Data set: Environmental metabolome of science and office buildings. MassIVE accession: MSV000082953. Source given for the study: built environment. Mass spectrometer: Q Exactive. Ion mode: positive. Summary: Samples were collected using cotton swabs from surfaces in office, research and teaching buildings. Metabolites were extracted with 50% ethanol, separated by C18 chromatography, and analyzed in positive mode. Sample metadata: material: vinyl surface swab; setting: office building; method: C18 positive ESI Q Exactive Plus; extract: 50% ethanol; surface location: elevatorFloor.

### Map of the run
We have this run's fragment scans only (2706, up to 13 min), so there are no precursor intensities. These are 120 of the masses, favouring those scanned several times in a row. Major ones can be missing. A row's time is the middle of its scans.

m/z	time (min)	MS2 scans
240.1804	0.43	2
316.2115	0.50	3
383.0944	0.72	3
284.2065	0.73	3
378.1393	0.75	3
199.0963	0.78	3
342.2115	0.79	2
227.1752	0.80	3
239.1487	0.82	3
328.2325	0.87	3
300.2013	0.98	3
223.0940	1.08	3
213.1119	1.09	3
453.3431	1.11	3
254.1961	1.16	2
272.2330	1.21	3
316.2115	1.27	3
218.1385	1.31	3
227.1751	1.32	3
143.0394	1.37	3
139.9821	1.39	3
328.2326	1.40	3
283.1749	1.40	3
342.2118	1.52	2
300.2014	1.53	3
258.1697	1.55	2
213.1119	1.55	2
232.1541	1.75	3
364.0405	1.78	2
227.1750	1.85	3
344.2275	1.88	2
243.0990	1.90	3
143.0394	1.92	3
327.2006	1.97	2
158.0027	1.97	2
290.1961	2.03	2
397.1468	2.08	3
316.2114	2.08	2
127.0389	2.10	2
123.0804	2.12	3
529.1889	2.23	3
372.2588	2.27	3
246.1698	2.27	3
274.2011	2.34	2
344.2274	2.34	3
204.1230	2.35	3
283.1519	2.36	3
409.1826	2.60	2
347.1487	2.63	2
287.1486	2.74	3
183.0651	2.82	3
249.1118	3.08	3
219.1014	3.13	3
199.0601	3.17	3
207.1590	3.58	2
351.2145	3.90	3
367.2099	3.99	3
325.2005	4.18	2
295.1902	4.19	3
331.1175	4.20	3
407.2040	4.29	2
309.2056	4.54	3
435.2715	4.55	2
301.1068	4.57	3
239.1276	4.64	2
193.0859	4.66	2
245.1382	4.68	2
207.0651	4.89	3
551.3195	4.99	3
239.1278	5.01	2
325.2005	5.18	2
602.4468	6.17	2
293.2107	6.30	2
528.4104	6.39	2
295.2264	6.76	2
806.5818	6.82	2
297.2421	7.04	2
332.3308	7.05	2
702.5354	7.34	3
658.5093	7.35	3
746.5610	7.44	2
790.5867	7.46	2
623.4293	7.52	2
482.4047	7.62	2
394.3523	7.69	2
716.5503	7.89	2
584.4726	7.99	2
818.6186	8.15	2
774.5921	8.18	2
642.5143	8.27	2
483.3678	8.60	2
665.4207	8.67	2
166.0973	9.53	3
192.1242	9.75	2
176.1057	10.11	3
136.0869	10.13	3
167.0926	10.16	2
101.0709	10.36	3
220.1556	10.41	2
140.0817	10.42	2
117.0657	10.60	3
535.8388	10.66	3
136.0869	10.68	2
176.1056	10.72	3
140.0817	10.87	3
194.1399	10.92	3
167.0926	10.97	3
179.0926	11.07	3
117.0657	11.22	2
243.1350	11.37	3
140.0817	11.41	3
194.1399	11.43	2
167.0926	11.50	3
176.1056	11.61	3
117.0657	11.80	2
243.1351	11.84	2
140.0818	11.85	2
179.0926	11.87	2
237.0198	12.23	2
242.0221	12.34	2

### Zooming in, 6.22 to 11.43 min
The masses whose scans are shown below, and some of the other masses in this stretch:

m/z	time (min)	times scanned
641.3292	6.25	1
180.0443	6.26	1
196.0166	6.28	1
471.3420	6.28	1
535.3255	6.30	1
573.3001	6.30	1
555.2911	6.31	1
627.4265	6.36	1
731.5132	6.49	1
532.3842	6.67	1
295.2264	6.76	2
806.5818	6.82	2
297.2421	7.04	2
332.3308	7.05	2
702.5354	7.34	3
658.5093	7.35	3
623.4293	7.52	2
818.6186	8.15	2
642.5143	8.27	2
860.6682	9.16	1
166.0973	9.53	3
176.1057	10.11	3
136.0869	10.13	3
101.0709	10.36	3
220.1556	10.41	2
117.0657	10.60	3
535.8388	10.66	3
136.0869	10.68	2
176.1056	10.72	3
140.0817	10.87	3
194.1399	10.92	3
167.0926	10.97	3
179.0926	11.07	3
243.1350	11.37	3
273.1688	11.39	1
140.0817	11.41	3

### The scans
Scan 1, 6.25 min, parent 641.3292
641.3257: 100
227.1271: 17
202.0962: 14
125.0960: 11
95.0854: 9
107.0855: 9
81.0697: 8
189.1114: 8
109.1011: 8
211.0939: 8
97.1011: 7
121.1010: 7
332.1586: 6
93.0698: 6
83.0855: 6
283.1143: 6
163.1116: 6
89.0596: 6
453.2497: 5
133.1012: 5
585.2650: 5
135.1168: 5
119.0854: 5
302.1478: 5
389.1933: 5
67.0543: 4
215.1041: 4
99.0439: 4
Best ion formula, uncertain: C31H54KO11+. This ion alone may not settle the call.
Fragment ions: 67.0543 C5H7+; 81.0697 C6H9+; 83.0855 C6H11+; 89.0596 C4H9O2+; 93.0698 C7H9+; 95.0854 C7H11+; 97.1011 C7H13+; 99.0439 C5H7O2+; 107.0855 C8H11+; 109.1011 C8H13+; 119.0854 C9H11+; 121.1010 C9H13+; 125.0960 C8H13O+; 133.1012 C10H13+; 135.1168 C10H15+; 163.1116 C11H15O+; 189.1114 C9H17O4+; 215.1041 C9H20KO3+; 227.1271 C12H19O4+; 389.1933 C17H34KO7+; 585.2650 C27H46KO11+ loss of C4H8; 641.3257 C31H54KO11+ (precursor)

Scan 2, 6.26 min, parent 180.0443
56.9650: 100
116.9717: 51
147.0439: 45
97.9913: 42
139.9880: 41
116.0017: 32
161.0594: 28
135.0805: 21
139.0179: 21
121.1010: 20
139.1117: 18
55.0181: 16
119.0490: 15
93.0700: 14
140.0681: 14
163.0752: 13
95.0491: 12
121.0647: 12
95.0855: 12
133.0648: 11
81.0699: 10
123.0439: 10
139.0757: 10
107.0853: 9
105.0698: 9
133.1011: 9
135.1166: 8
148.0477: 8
By mass alone: 105.0698 C8H9+, 55.0181 C3H3O+. No formula scored well. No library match.

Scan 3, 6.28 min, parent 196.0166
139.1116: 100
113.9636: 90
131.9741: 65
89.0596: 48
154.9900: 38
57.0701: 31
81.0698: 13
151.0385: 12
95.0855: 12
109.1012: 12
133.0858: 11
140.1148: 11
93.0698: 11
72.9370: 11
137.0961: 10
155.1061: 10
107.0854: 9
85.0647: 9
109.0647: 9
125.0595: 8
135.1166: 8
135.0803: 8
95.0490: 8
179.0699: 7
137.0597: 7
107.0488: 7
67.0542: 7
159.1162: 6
Probably not a sample metabolite as such: iron adduct ion, FeC6H10N3O+. A better scan would help confirm this.

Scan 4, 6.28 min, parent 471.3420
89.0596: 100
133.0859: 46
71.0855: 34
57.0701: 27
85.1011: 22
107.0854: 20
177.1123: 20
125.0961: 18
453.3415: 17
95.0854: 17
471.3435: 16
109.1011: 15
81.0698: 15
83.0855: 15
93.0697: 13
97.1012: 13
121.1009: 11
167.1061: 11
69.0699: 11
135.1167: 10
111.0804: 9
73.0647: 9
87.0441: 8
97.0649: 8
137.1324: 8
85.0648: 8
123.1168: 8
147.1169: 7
By mass alone: 147.1169 C11H15+, 137.1324 C10H17+, 135.1167 C10H15+, 133.0859 C6H13O3+, 125.0961 C8H13O+, 123.1168 C9H15+, 121.1009 C9H13+, 111.0804 C7H11O+, 109.1011 C8H13+, 107.0854 C8H11+, 97.1012 C7H13+, 97.0649 C6H9O+, 95.0854 C7H11+, 93.0697 C7H9+, 89.0596 C4H9O2+, 87.0441 C4H7O2+, 85.1011 C6H13+, 85.0648 C5H9O+, 83.0855 C6H11+, 81.0698 C6H9+, 73.0647 C4H9O+, 71.0855 C5H11+, 69.0699 C5H9+, 57.0701 C4H9+. Often a marker: 133.0859 (polyethylene glycol unit), 89.0596 (polyethylene glycol unit); isomers are possible. No formula scored well. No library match.

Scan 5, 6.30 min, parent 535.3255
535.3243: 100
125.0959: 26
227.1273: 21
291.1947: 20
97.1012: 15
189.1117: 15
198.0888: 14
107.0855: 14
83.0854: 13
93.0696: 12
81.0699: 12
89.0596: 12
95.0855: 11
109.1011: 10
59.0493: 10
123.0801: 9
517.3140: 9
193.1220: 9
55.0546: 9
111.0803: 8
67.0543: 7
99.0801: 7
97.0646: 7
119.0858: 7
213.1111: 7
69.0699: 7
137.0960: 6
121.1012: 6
Level 4: C30H47O8+.
Fragment ions: 55.0546 C4H7+; 59.0493 C3H7O+; 67.0543 C5H7+; 69.0699 C5H9+; 81.0699 C6H9+; 83.0854 C6H11+; 93.0696 C7H9+; 95.0855 C7H11+; 97.0646 C6H9O+; 97.1012 C7H13+; 99.0801 C6H11O+; 107.0855 C8H11+; 109.1011 C8H13+; 111.0803 C7H11O+; 119.0858 C9H11+; 121.1012 C9H13+; 123.0801 C8H11O+; 125.0959 C8H13O+; 137.0960 C9H13O+; 189.1117 C9H17O4+; 193.1220 C12H17O2+; 198.0888 C10H14O4+•; 213.1111 C11H17O4+; 227.1273 C12H19O4+; 291.1947 C18H27O3+; 517.3140 C30H45O7+ loss of H2O; 535.3243 C30H47O8+ (precursor)

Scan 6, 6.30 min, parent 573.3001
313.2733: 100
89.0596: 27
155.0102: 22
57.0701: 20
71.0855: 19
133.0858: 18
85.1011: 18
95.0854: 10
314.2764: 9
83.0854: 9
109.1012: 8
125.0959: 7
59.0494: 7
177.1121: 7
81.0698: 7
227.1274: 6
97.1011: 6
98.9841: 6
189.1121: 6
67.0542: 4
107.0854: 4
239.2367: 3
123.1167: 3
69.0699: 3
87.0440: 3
By mass alone: 133.0858 C6H13O3+, 125.0959 C8H13O+, 109.1012 C8H13+, 97.1011 C7H13+, 95.0854 C7H11+, 89.0596 C4H9O2+, 85.1011 C6H13+, 83.0854 C6H11+, 81.0698 C6H9+, 71.0855 C5H11+, 59.0494 C3H7O+, 57.0701 C4H9+. Often a marker: 133.0858 (polyethylene glycol unit), 89.0596 (polyethylene glycol unit); isomers are possible. No formula scored well. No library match.

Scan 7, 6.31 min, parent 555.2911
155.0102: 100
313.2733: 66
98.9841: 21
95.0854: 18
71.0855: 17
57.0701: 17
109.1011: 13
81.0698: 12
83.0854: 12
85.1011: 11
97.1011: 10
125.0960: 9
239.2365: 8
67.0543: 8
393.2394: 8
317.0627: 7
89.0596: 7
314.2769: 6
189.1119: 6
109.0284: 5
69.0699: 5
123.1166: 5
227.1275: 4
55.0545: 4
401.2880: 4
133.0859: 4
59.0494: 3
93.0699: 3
Probably LPI 16:0, C25H49O12P, as [M+H-H2O]+.
Fragment ions: 55.0545 C4H7+; 57.0701 C4H9+; 67.0543 C5H7+; 69.0699 C5H9+; 71.0855 C5H11+; 81.0698 C6H9+; 83.0854 C6H11+; 85.1011 C6H13+; 89.0596 C4H9O2+; 95.0854 C7H11+; 97.1011 C7H13+; 98.9841 H4O4P+; 109.0284 C6H5O2+; 109.1011 C8H13+; 123.1166 C9H15+; 125.0960 C8H13O+; 155.0102 C3H8O5P+; 189.1119 C9H17O4+; 227.1275 C12H19O4+; 239.2365 C16H31O+; 313.2733 C19H37O3+; 317.0627 C9H18O10P+; 393.2394 C19H38O6P+

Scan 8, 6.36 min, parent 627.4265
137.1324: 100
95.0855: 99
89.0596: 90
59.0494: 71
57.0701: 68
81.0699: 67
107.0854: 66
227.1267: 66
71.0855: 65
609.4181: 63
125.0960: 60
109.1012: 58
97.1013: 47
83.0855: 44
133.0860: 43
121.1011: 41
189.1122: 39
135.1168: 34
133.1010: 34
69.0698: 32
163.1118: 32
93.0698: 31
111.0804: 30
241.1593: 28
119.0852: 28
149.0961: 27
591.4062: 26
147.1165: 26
Best ion formula, uncertain: C38H59O7+. A better scan would help confirm this.
Fragment ions: 57.0701 C4H9+; 59.0494 C3H7O+; 69.0698 C5H9+; 71.0855 C5H11+; 81.0699 C6H9+; 83.0855 C6H11+; 93.0698 C7H9+; 95.0855 C7H11+; 97.1013 C7H13+; 107.0854 C8H11+; 109.1012 C8H13+; 111.0804 C7H11O+; 119.0852 C9H11+; 121.1011 C9H13+; 125.0960 C8H13O+; 133.1010 C10H13+; 135.1168 C10H15+; 137.1324 C10H17+; 147.1165 C11H15+; 149.0961 C10H13O+; 163.1118 C11H15O+; 189.1122 C9H17O4+; 227.1267 C12H19O4+; 241.1593 C17H21O+

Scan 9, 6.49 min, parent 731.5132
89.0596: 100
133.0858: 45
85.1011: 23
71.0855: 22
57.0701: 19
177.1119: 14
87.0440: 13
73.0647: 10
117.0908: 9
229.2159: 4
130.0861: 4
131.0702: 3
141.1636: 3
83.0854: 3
The ion is C36H75O14+. Likely class: Organooxygen compounds.
Fragment ions: 57.0701 C4H9+; 71.0855 C5H11+; 73.0647 C4H9O+; 85.1011 C6H13+; 87.0440 C4H7O2+; 89.0596 C4H9O2+; 117.0908 C6H13O2+; 133.0858 C6H13O3+; 177.1119 C8H17O4+

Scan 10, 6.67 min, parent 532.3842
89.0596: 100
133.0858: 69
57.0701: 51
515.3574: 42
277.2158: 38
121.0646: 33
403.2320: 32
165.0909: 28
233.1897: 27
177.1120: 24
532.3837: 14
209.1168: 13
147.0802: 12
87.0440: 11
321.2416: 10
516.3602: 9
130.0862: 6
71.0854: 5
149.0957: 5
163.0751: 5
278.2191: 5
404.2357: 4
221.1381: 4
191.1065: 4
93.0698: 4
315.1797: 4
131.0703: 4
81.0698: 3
The ion is C28H54NO8+. Likely class: Benzene and substituted derivatives.
Fragment ions: 57.0701 C4H9+; 71.0854 C5H11+; 87.0440 C4H7O2+; 121.0646 C8H9O+; 147.0802 C10H11O+; 149.0957 C10H13O+; 163.0751 C10H11O2+; 165.0909 C10H13O2+; 209.1168 C12H17O3+; 233.1897 C16H25O+; 277.2158 C18H29O2+; 403.2320 C20H35O8+; 515.3574 C28H51O8+ loss of NH3; 532.3837 C28H54NO8+ (precursor)

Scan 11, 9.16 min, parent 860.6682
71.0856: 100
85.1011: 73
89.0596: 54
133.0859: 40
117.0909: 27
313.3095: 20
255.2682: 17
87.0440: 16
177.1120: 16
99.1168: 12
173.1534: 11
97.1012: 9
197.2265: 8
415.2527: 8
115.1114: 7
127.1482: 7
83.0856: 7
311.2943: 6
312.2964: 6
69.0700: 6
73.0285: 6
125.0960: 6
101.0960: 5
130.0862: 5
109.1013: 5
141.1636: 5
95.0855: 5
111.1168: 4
Likely formula C44H90O14 ([M+NH4]+, ion C44H94NO14+). Likely class: Organooxygen compounds.
Structure candidates for C44H90O14 [M+NH4]+, most likely first: CCCCCCCCCCCCCCOCC(C)OCC(C)OCC(C)OCC(C)OCCOCCOCCOCCOCCOCCOCCOCCOCCO (in silico): 0.07; CCCCCCCCCCCCOCC(C)OCC(C)OCC(C)OCC(C)OCC(C)OCC(C)OCCOCCOCCOCCOCCOCCOCCO (in silico): 0.05; not listed: 0.88
Fragment ions: 69.0700 C5H9+; 71.0856 C5H11+; 73.0285 C3H5O2+; 83.0856 C6H11+; 85.1011 C6H13+; 87.0440 C4H7O2+; 89.0596 C4H9O2+; 95.0855 C7H11+; 97.1012 C7H13+; 99.1168 C7H15+; 101.0960 C6H13O+; 109.1013 C8H13+; 111.1168 C8H15+; 115.1114 C7H15O+; 117.0909 C6H13O2+; 125.0960 C8H13O+; 127.1482 C9H19+; 133.0859 C6H13O3+; 141.1636 C10H21+; 173.1534 C10H21O2+; 177.1120 C8H17O4+; 197.2265 C14H29+; 255.2682 C17H35O+; 311.2943 C20H39O2+; 313.3095 C20H41O2+; 415.2527 C18H39O10+

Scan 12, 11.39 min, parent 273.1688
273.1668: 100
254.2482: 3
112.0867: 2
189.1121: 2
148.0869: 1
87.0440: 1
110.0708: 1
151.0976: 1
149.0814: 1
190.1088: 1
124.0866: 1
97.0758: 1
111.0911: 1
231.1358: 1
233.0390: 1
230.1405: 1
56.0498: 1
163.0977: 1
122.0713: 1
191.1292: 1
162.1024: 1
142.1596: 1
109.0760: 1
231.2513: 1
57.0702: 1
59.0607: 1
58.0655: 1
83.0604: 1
By mass alone: 163.0977 C8H11N4+, 162.1024 C9H12N3+, 151.0976 C7H11N4+, 148.0869 C8H10N3+, 124.0866 C6H10N3+, 122.0713 C6H8N3+, 112.0867 C5H10N3+, 111.0911 C6H11N2+, 110.0708 C5H8N3+, 109.0760 C6H9N2+, 97.0758 C5H9N2+, 87.0440 C4H7O2+, 83.0604 C4H7N2+, 59.0607 C2H7N2+, 58.0655 C3H8N+, 57.0702 C4H9+, 56.0498 C3H6N+. Often a marker: 110.0708 (histidine immonium); isomers are possible. No formula scored well. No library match.

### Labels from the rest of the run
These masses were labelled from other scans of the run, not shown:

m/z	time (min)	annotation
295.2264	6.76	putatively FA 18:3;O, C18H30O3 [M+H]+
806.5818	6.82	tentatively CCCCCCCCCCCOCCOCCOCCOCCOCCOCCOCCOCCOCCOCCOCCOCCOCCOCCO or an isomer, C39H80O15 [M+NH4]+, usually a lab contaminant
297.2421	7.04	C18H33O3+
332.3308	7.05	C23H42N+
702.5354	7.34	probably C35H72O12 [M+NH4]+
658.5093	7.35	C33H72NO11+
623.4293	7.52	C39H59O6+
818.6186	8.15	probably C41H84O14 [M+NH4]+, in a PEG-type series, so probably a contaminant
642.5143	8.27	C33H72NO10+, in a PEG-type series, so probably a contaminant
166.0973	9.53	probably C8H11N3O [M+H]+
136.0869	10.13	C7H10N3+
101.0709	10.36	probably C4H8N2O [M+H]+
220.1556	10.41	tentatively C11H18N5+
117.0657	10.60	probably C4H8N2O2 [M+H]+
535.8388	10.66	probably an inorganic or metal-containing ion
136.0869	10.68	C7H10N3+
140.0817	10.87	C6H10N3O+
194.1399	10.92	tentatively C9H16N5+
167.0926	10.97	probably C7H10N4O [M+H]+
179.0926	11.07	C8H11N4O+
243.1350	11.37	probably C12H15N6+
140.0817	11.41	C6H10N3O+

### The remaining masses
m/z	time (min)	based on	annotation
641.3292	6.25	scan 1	tentatively C31H54KO11+
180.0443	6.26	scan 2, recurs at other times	unknown (perhaps background, or a peak's tail)
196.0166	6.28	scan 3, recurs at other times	probably an iron adduct ion (perhaps background, or a peak's tail)
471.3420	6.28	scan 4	unknown
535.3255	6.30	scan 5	C30H47O8+
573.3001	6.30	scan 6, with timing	probably [M+H]+ of the molecule that gives 555.2911 (likely LPI 16:0)
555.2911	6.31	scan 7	likely LPI 16:0, C25H49O12P [M+H-H2O]+
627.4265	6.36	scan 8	tentatively C38H59O7+
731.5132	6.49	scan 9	C36H75O14+, in a PEG-type series, so probably a contaminant
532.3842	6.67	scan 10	C28H54NO8+, in a PEG-type series, so probably a contaminant
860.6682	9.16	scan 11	probably C44H90O14 [M+NH4]+
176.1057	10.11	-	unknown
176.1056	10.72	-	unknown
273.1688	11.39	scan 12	unknown

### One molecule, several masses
- At 6.31 min, 2 masses probably come from one molecule, likely LPI 16:0 (C25H49O12P): 555.2911 [M+H-H2O]+ and 573.3001 [M+H]+.